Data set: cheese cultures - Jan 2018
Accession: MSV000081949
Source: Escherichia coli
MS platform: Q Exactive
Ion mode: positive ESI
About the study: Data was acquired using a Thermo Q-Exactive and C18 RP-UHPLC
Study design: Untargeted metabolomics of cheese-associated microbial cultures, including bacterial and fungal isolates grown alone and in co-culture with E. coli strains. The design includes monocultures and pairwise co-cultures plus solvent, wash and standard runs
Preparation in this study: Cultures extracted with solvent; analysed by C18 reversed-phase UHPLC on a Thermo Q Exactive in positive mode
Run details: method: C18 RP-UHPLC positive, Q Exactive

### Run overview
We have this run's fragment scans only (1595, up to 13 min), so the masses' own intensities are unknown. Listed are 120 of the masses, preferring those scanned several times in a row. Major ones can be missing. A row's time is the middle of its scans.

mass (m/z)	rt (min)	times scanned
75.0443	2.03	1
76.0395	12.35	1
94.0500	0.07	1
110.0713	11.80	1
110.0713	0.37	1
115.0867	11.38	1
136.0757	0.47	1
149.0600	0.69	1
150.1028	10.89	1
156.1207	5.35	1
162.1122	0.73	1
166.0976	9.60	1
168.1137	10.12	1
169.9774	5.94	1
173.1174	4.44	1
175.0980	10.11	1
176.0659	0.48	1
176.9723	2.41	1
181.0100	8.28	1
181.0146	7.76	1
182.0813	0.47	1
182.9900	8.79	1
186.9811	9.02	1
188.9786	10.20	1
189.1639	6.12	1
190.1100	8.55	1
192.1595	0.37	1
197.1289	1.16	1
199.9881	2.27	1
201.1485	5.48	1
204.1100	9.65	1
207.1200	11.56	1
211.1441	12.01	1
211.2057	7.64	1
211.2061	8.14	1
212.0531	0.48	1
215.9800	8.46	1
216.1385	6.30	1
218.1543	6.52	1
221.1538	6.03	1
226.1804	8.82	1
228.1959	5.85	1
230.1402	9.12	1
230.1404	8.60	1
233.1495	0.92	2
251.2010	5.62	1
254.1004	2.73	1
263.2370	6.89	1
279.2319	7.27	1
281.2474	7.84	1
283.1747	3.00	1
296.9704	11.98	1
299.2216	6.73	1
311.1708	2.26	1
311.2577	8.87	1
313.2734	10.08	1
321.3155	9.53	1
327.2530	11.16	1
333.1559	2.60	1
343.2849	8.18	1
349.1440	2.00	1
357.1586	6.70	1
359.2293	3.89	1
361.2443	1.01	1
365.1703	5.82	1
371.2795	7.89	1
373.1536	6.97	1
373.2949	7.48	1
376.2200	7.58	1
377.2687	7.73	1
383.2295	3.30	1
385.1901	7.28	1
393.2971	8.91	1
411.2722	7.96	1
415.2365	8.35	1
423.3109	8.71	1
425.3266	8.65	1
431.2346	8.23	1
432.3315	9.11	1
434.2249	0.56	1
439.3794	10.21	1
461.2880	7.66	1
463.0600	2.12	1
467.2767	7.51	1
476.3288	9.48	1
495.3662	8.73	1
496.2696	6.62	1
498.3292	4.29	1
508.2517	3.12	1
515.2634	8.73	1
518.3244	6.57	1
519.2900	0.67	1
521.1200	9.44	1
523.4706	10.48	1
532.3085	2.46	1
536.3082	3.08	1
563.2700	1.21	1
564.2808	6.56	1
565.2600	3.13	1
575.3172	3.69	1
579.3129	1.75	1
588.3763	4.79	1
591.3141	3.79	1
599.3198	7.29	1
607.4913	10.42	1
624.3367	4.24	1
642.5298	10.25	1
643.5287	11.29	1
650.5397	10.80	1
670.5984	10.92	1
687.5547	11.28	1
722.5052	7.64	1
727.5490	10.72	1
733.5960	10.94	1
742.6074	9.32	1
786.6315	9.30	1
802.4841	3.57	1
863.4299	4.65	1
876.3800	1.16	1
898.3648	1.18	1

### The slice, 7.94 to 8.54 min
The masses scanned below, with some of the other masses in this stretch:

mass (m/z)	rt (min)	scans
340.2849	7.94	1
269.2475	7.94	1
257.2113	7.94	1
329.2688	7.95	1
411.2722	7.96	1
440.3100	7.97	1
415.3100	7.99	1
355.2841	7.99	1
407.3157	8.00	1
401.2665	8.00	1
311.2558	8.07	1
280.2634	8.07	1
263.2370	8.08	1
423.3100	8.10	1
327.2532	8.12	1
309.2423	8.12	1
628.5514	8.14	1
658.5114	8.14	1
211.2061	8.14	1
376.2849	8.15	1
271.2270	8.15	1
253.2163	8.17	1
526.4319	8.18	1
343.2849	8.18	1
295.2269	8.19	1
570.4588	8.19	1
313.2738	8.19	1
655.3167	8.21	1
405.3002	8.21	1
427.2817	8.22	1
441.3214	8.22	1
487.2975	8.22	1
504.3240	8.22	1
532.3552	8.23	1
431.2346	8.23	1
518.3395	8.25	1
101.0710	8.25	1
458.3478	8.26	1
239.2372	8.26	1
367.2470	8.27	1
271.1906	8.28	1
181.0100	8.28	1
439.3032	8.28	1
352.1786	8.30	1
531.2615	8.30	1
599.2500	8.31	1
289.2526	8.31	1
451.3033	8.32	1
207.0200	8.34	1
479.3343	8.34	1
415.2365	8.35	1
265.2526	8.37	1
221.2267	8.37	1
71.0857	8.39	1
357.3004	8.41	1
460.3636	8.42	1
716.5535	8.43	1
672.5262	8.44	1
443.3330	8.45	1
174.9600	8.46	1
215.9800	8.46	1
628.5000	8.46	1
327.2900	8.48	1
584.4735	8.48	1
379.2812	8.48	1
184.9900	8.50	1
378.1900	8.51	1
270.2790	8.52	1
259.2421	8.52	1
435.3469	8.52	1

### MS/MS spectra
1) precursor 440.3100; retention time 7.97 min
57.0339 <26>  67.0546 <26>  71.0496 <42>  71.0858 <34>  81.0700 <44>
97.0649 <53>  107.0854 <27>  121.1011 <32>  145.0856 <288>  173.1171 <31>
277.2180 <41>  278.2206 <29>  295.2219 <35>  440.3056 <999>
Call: By mass alone: 121.1011 C9H13+, 107.0854 C8H11+, 97.0649 C6H9O+, 81.0700 C6H9+, 71.0858 C5H11+, 71.0496 C4H7O+, 67.0546 C5H7+, 57.0339 C3H5O+. No formula scored well. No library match.

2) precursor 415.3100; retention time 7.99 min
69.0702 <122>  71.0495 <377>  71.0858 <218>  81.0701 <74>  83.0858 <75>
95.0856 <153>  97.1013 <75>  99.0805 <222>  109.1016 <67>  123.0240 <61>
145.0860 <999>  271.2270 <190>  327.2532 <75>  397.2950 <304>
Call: By mass alone: 145.0860 C7H13O3+, 109.1016 C8H13+, 99.0805 C6H11O+, 97.1013 C7H13+, 95.0856 C7H11+, 83.0858 C6H11+, 81.0701 C6H9+, 71.0858 C5H11+, 71.0495 C4H7O+, 69.0702 C5H9+. No formula scored well. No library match.

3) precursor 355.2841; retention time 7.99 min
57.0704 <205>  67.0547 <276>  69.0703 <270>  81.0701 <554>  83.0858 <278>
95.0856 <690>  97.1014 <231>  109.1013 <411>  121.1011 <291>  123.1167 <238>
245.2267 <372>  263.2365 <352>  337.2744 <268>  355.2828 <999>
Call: Ion C21H39O4+, likely [M+H]+ of C21H38O4; structure open.
Fragment ions:
57.0704 C4H9+
67.0547 C5H7+
69.0703 C5H9+
81.0701 C6H9+
83.0858 C6H11+
95.0856 C7H11+
97.1014 C7H13+
109.1013 C8H13+
121.1011 C9H13+
123.1167 C9H15+
245.2267 C18H29+
263.2365 C18H31O+ loss of C3H8O3
337.2744 C21H37O3+ loss of H2O
355.2828 C21H39O4+ precursor

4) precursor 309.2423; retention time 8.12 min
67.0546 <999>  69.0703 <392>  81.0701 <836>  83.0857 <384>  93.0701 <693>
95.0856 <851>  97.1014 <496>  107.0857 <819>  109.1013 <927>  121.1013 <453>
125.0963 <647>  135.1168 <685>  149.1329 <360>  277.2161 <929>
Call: A weak lead: FA 18:3;O methyl ester, C19H32O3, [M+H]+.
Fragment ions:
67.0546 C5H7+
69.0703 C5H9+
81.0701 C6H9+
83.0857 C6H11+
93.0701 C7H9+
95.0856 C7H11+
97.1014 C7H13+
107.0857 C8H11+
109.1013 C8H13+
121.1013 C9H13+
125.0963 C8H13O+
135.1168 C10H15+
149.1329 C11H17+
277.2161 C18H29O2+ loss of CH4O

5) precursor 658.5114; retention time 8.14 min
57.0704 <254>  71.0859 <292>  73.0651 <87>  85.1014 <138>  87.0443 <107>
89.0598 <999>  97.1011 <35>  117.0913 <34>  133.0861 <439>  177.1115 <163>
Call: [M+NH4]+ of C33H68O11; a weak lead is C13-Alcohol-10-ethoxylate, CCCCCCCCCCCCCOCCOCCOCCOCCOCCOCCOCCOCCOCCOCCO or something close to it.
Fragment ions:
57.0704 C4H9+
71.0859 C5H11+
73.0651 C4H9O+
85.1014 C6H13+
87.0443 C4H7O2+
89.0598 C4H9O2+
133.0861 C6H13O3+
177.1115 C8H17O4+
Ranked candidates for C33H68O11 [M+NH4]+:
C13-Alcohol-10-ethoxylate, CCCCCCCCCCCCCOCCOCCOCCOCCOCCOCCOCCOCCOCCOCCO 0.38
CC(C)CCCCCCCCCCOCCOCCOCCOCCOCCOCCOCCOCCOCCOCCO 0.04
not listed 0.58

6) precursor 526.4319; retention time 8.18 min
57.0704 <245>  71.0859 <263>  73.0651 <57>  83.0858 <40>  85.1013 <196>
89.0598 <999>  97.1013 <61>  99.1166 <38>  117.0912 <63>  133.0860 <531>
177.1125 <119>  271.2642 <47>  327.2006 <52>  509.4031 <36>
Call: [M+NH4]+ of C27H56O8; a weak lead is CCCCCCCCCCCCCOCCOCCOCCOCCOCCOCCOCCO or something close to it. Likely class: Organooxygen compounds.
Fragment ions:
57.0704 C4H9+
71.0859 C5H11+
73.0651 C4H9O+
85.1013 C6H13+
97.1013 C7H13+
117.0912 C6H13O2+
271.2642 C17H35O2+
327.2006 C14H31O8+

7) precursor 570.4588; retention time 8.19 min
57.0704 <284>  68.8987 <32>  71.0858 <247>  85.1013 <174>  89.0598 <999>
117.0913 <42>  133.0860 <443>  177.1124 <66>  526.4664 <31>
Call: [M+NH4]+ of C29H60O9; a weak lead is CCCCCCCCCCCCCOCCOCCOCCOCCOCCOCCOCCOCCO or something close to it.
Fragment ions:
57.0704 C4H9+
71.0858 C5H11+
85.1013 C6H13+
89.0598 C4H9O2+
117.0913 C6H13O2+
133.0860 C6H13O3+
177.1124 C8H17O4+

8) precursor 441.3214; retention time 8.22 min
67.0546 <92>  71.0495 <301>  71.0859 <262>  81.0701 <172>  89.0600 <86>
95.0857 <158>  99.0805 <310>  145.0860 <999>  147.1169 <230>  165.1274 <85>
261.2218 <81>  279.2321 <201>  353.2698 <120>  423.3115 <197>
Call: Best ion formula, uncertain: C25H45O6+.
Fragment ions:
67.0546 C5H7+
71.0495 C4H7O+
71.0859 C5H11+
81.0701 C6H9+
95.0857 C7H11+
99.0805 C6H11O+
145.0860 C7H13O3+
147.1169 C11H15+
165.1274 C11H17O+
261.2218 C18H29O+
279.2321 C18H31O2+
353.2698 C21H37O4+ loss of C4H8O2
423.3115 C25H43O5+ loss of H2O

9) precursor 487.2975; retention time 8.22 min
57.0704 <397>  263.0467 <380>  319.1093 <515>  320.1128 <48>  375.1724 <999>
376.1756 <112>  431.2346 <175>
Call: [M+H]+ of C29H43O4P; best candidate, uncertain: CC(C)(C)c1cc2c(c(C(C)(C)C)c1)OP(=O)(O)Oc1c(cc(C(C)(C)C)cc1C(C)(C)C)C2.
Fragment ions:
57.0704 C4H9+
263.0467 C13H12O4P+
319.1093 C17H20O4P+
375.1724 C21H28O4P+
431.2346 C25H36O4P+ loss of C4H8
Ranked candidates for C29H43O4P [M+H]+:
CC(C)(C)c1cc2c(c(C(C)(C)C)c1)OP(=O)(O)Oc1c(cc(C(C)(C)C)cc1C(C)(C)C)C2 0.53
CC(C)(C)c1ccc2c(C(C)(C)C)c1Cc1c(C(C)(C)C)ccc(c1C(C)(C)C)OP(=O)(O)O2 0.04
COP1(=O)Oc2c(cc(C(C)(C)C)cc2C(C)(C)C)-c2cc(C(C)(C)C)cc(C(C)(C)C)c2O1 0.04
CC(C)(C)c1cc2c(c(C(C)(C)C)c1)Cc1c(cc(C(C)(C)C)cc1C(C)(C)C)OP(=O)(O)O2 0.04
not listed 0.35

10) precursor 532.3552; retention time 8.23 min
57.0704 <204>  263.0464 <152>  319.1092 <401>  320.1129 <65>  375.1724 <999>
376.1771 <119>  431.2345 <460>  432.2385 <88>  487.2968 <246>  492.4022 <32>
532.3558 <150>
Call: Losses from the precursor: C2H7N to 487.2968. By mass alone: 57.0704 C4H9+. Formula candidates: C31H51NO4P+, score 0.37. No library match.

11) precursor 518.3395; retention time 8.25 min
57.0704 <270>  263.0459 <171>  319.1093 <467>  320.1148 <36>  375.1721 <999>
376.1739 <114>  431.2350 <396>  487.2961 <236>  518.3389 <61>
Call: Losses from the precursor: CH5N to 487.2961. By mass alone: 57.0704 C4H9+. No formula scored well. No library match.

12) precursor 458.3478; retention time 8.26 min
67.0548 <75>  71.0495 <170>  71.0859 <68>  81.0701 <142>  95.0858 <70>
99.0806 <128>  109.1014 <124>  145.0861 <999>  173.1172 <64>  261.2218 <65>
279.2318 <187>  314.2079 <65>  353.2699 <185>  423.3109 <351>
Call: Best ion formula, uncertain: C25H48NO6+.
Fragment ions:
67.0548 C5H7+
71.0495 C4H7O+
71.0859 C5H11+
81.0701 C6H9+
95.0858 C7H11+
99.0806 C6H11O+
109.1014 C8H13+
145.0861 C7H13O3+
173.1172 C9H17O3+
279.2318 C18H31O2+
353.2699 C21H37O4+
423.3109 C25H43O5+ loss of H2O + NH3

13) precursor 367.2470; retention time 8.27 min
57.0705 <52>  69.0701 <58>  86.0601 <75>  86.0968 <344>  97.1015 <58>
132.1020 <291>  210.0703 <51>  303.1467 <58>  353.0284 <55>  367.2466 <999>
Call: By mass alone: 132.1020 C6H14NO2+, 97.1015 C7H13+, 86.0968 C5H12N+, 86.0601 C4H8NO+, 69.0701 C5H9+, 57.0705 C4H9+. No formula scored well. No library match.

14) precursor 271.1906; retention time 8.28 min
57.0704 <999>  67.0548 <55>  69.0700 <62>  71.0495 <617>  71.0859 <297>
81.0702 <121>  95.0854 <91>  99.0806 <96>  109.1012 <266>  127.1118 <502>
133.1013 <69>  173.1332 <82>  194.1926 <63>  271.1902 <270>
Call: Best ion formula, uncertain: C15H27O4+.
Fragment ions:
57.0704 C4H9+
67.0548 C5H7+
69.0700 C5H9+
71.0495 C4H7O+
71.0859 C5H11+
81.0702 C6H9+
95.0854 C7H11+
99.0806 C6H11O+
109.1012 C8H13+
127.1118 C8H15O+
133.1013 C10H13+
173.1332 C13H17+
271.1902 C15H27O4+ precursor

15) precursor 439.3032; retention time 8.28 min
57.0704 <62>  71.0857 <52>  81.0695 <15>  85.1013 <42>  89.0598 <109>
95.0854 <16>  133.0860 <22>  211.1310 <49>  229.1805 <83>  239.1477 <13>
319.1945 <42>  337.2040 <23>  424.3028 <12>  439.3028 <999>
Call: By mass alone: 133.0860 C6H13O3+, 95.0854 C7H11+, 89.0598 C4H9O2+, 85.1013 C6H13+, 81.0695 C6H9+, 71.0857 C5H11+, 57.0704 C4H9+. Formula candidates: C23H44NaO6+, score 0.16. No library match.

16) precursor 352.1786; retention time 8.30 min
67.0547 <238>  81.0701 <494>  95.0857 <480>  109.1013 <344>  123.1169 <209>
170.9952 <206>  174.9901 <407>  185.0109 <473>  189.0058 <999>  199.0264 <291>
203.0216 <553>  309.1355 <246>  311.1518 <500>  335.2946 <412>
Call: Reads as metal adduct ion. This scan alone may not settle the call.

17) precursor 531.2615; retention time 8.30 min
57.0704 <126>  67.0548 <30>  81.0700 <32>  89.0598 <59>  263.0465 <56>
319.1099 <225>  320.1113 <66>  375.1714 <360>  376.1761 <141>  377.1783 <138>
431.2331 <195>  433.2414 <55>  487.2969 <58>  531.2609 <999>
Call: Comes out with scan 9, and together they fit one molecule, C29H43O4P, as [M+H]+ there and [M+2Na-H]+ here. From this scan alone: By mass alone: 89.0598 C4H9O2+, 81.0700 C6H9+, 67.0548 C5H7+, 57.0704 C4H9+. No formula scored well. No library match.

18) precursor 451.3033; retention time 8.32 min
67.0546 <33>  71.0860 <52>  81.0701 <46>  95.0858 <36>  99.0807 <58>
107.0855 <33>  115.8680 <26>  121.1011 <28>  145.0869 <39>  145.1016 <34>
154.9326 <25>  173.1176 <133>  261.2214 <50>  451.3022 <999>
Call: Ion C24H44NaO6+, likely [M+Na]+ of C24H44O6; structure open. This scan alone may not settle the call.
Fragment ions:
67.0546 C5H7+
71.0860 C5H11+
81.0701 C6H9+
95.0858 C7H11+
99.0807 C6H11O+
107.0855 C8H11+
121.1011 C9H13+
145.0869 C7H13O3+
145.1016 C11H13+
173.1176 C9H17O3+
261.2214 C18H29O+
451.3022 C24H44NaO6+ precursor
Ranked candidates for C24H44O6 [M+Na]+:
Sorbitan monooleate, CCCCCCCCC=CCCCCCCCC(=O)OCC(O)C1OCC(O)C1O 0.26
not listed 0.74

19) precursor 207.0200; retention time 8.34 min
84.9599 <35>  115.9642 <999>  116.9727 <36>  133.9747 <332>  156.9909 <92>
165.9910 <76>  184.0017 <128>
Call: Reads as inorganic or metal-containing ion. This scan alone may not settle the call.

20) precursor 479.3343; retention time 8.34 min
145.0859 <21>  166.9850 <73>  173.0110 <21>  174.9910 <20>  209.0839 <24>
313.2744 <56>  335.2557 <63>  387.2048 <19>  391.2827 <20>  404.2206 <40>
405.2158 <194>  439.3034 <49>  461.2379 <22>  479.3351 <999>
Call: By mass alone: 145.0859 C7H13O3+. No formula scored well. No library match.

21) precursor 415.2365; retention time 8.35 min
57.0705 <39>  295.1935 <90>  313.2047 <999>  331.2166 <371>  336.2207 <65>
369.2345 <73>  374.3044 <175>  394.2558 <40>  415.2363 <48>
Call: Formula candidates: C27H31N2O2+, score 0.17. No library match.

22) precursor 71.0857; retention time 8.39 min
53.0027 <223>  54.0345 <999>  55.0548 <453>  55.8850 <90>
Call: Ion formula C5H11+; adduct and structure open. May be an in-source fragment.

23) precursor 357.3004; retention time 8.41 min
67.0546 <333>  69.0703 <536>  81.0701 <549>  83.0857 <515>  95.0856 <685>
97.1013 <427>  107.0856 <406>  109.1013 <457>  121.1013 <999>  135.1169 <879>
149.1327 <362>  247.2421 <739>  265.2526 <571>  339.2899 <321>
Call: [M+H]+ of MG 18:1, C21H40O4.
Fragment ions:
67.0546 C5H7+
69.0703 C5H9+
81.0701 C6H9+
83.0857 C6H11+
95.0856 C7H11+
97.1013 C7H13+
107.0856 C8H11+
109.1013 C8H13+
121.1013 C9H13+
135.1169 C10H15+
149.1327 C11H17+
247.2421 C18H31+
265.2526 C18H33O+ loss of C3H8O3
339.2899 C21H39O3+ loss of H2O

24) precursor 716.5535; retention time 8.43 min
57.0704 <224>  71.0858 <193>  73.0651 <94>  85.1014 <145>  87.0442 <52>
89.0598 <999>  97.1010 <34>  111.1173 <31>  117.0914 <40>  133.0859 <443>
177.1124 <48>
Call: [M+NH4]+ of C36H74O12; a weak lead is CCCCCCCCCCCCCCOCCOCCOCCOCCOCCOCCOCCOCCOCCOCCOCCO or something close to it. Likely class: Organooxygen compounds.
Fragment ions:
57.0704 C4H9+
71.0858 C5H11+
73.0651 C4H9O+
85.1014 C6H13+
87.0442 C4H7O2+
89.0598 C4H9O2+
117.0914 C6H13O2+
133.0859 C6H13O3+
177.1124 C8H17O4+

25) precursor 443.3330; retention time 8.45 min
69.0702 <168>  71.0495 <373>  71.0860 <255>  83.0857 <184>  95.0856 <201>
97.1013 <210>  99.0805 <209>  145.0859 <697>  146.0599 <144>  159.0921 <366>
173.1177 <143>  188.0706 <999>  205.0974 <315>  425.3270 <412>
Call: By mass alone: 173.1177 C9H17O3+, 159.0921 C10H11N2+, 145.0859 C7H13O3+, 99.0805 C6H11O+, 97.1013 C7H13+, 95.0856 C7H11+, 83.0857 C6H11+, 71.0860 C5H11+, 71.0495 C4H7O+, 69.0702 C5H9+. No formula scored well. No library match.

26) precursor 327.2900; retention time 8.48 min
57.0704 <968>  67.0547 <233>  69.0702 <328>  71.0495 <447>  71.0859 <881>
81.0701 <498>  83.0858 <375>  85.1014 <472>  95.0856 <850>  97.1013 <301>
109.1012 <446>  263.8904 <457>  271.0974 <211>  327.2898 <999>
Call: A weak lead: MG 17:0, C20H40O4, [M+H-H2O]+.
Fragment ions:
57.0704 C4H9+
67.0547 C5H7+
69.0702 C5H9+
71.0495 C4H7O+
71.0859 C5H11+
81.0701 C6H9+
83.0858 C6H11+
85.1014 C6H13+
95.0856 C7H11+
97.1013 C7H13+
109.1012 C8H13+
327.2898 C20H39O3+ precursor

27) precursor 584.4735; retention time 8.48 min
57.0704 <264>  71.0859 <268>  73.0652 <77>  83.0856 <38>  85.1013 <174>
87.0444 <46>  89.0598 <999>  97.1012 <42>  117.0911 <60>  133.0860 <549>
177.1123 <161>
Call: [M+NH4]+ of C30H62O9; a weak lead is CCCCCCCCCCCCCCOCCOCCOCCOCCOCCOCCOCCOCCO or something close to it.
Fragment ions:
57.0704 C4H9+
71.0859 C5H11+
73.0652 C4H9O+
85.1013 C6H13+
87.0444 C4H7O2+
89.0598 C4H9O2+
97.1012 C7H13+
117.0911 C6H13O2+
133.0860 C6H13O3+
177.1123 C8H17O4+
Ranked candidates for C30H62O9 [M+NH4]+:
CCCCCCCCCCCCCCOCCOCCOCCOCCOCCOCCOCCOCCO 0.36
not listed 0.64

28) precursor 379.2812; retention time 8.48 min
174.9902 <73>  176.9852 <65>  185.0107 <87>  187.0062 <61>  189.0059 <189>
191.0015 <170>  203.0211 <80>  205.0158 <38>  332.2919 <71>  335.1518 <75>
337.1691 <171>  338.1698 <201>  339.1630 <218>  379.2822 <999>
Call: Appears at about the same time as scan 23, and the two masses fit one molecule, C21H40O4, as [M+H]+ there and [M+Na]+ here. So this ion is probably C21H40NaO4+.

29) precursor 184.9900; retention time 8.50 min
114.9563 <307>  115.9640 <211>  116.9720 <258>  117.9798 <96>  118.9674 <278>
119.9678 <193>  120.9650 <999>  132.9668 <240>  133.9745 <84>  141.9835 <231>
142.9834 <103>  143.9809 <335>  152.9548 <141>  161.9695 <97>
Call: Reads as inorganic or metal-containing ion.

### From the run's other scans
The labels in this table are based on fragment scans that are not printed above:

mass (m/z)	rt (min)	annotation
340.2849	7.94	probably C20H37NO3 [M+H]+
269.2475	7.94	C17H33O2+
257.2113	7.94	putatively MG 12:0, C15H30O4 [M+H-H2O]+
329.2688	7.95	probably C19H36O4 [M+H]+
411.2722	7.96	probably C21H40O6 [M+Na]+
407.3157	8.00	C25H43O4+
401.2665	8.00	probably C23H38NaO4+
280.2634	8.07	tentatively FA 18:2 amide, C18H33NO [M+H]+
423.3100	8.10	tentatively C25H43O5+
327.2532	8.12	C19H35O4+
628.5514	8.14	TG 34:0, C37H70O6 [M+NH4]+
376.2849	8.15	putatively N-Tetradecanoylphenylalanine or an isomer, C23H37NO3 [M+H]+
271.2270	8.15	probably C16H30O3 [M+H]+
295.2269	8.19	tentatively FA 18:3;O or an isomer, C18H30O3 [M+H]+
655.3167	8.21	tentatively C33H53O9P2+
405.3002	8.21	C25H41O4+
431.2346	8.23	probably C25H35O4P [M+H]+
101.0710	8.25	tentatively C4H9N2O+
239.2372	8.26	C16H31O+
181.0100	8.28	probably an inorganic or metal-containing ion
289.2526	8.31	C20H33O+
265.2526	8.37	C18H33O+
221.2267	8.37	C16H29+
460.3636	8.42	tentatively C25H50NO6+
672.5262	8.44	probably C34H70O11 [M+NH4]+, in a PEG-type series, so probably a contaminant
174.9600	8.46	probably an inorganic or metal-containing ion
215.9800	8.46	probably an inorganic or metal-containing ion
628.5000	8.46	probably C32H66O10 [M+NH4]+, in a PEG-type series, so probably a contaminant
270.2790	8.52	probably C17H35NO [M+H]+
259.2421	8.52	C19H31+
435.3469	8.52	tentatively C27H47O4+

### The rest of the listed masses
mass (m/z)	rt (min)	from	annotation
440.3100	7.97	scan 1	unlabelled
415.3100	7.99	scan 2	unlabelled
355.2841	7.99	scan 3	probably C21H38O4 [M+H]+
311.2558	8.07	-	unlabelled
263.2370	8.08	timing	probably [M+H-NH3]+ of the molecule that gives 280.2634 (tentatively FA 18:2 amide)
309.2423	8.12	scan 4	tentatively FA 18:3;O methyl ester, C19H32O3 [M+H]+
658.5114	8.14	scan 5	tentatively C13-Alcohol-10-ethoxylate or an isomer, C33H68O11 [M+NH4]+, usually a lab contaminant
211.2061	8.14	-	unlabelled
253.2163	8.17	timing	probably [M+H-H2O]+ of the molecule that gives 271.2270 (C16H30O3)
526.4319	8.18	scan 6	tentatively CCCCCCCCCCCCCOCCOCCOCCOCCOCCOCCOCCO or an isomer, C27H56O8 [M+NH4]+, usually a lab contaminant
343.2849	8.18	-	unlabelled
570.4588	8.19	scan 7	tentatively CCCCCCCCCCCCCOCCOCCOCCOCCOCCOCCOCCOCCO or an isomer, C29H60O9 [M+NH4]+, usually a lab contaminant
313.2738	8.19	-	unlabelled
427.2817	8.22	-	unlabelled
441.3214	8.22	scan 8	tentatively C25H45O6+
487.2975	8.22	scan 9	tentatively CC(C)(C)c1cc2c(c(C(C)(C)C)c1)OP(=O)(O)Oc1c(cc(C(C)(C)C)cc1C(C)(C)C)C2, C29H43O4P [M+H]+, usually a lab contaminant
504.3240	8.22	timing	probably [M+NH4]+ of the molecule that gives 487.2975 (C29H43O4P), usually a lab contaminant
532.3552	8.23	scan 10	unlabelled
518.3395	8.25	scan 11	unlabelled
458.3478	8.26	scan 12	tentatively C25H48NO6+
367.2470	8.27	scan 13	unlabelled
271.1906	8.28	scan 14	tentatively C15H27O4+
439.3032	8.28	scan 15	unlabelled
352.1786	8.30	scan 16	probably a metal adduct ion
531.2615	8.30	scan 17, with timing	probably [M+2Na-H]+ of the molecule that gives 487.2975 (C29H43O4P), usually a lab contaminant
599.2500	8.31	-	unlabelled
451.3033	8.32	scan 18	probably C24H44O6 [M+Na]+
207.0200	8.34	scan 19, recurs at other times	probably an inorganic or metal-containing ion (perhaps background, or a peak's tail)
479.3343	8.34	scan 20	unlabelled
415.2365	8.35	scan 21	unlabelled
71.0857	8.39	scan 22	probably C5H11+
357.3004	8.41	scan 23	MG 18:1, C21H40O4 [M+H]+
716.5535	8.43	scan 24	tentatively CCCCCCCCCCCCCCOCCOCCOCCOCCOCCOCCOCCOCCOCCOCCOCCO or an isomer, C36H74O12 [M+NH4]+, usually a lab contaminant
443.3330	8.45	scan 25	unlabelled
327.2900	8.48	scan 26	tentatively MG 17:0, C20H40O4 [M+H-H2O]+
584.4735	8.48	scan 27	tentatively CCCCCCCCCCCCCCOCCOCCOCCOCCOCCOCCOCCOCCO or an isomer, C30H62O9 [M+NH4]+, usually a lab contaminant
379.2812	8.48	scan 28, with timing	probably [M+Na]+ of the molecule that gives 357.3004 (MG 18:1)
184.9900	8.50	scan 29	probably an inorganic or metal-containing ion
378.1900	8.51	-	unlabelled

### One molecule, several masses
- At 8.07 min, 2 masses probably come from one molecule, tentatively FA 18:2 amide (C18H33NO): 280.2634 [M+H]+ and 263.2370 [M+H-NH3]+.
- At 8.15 min, 2 masses probably come from one molecule, C16H30O3: 271.2270 [M+H]+ and 253.2163 [M+H-H2O]+.
- At 8.22 min, 3 masses probably come from one molecule, tentatively CC(C)(C)c1cc2c(c(C(C)(C)C)c1)OP(=O)(O)Oc1c(cc(C(C)(C)C)cc1C(C)(C)C)C2 (C29H43O4P), usually a lab contaminant: 487.2975 [M+H]+, 504.3240 [M+NH4]+ and 531.2615 [M+2Na-H]+.
- At 8.41 min, 2 masses probably come from one molecule, MG 18:1 (C21H40O4): 357.3004 [M+H]+ and 379.2812 [M+Na]+.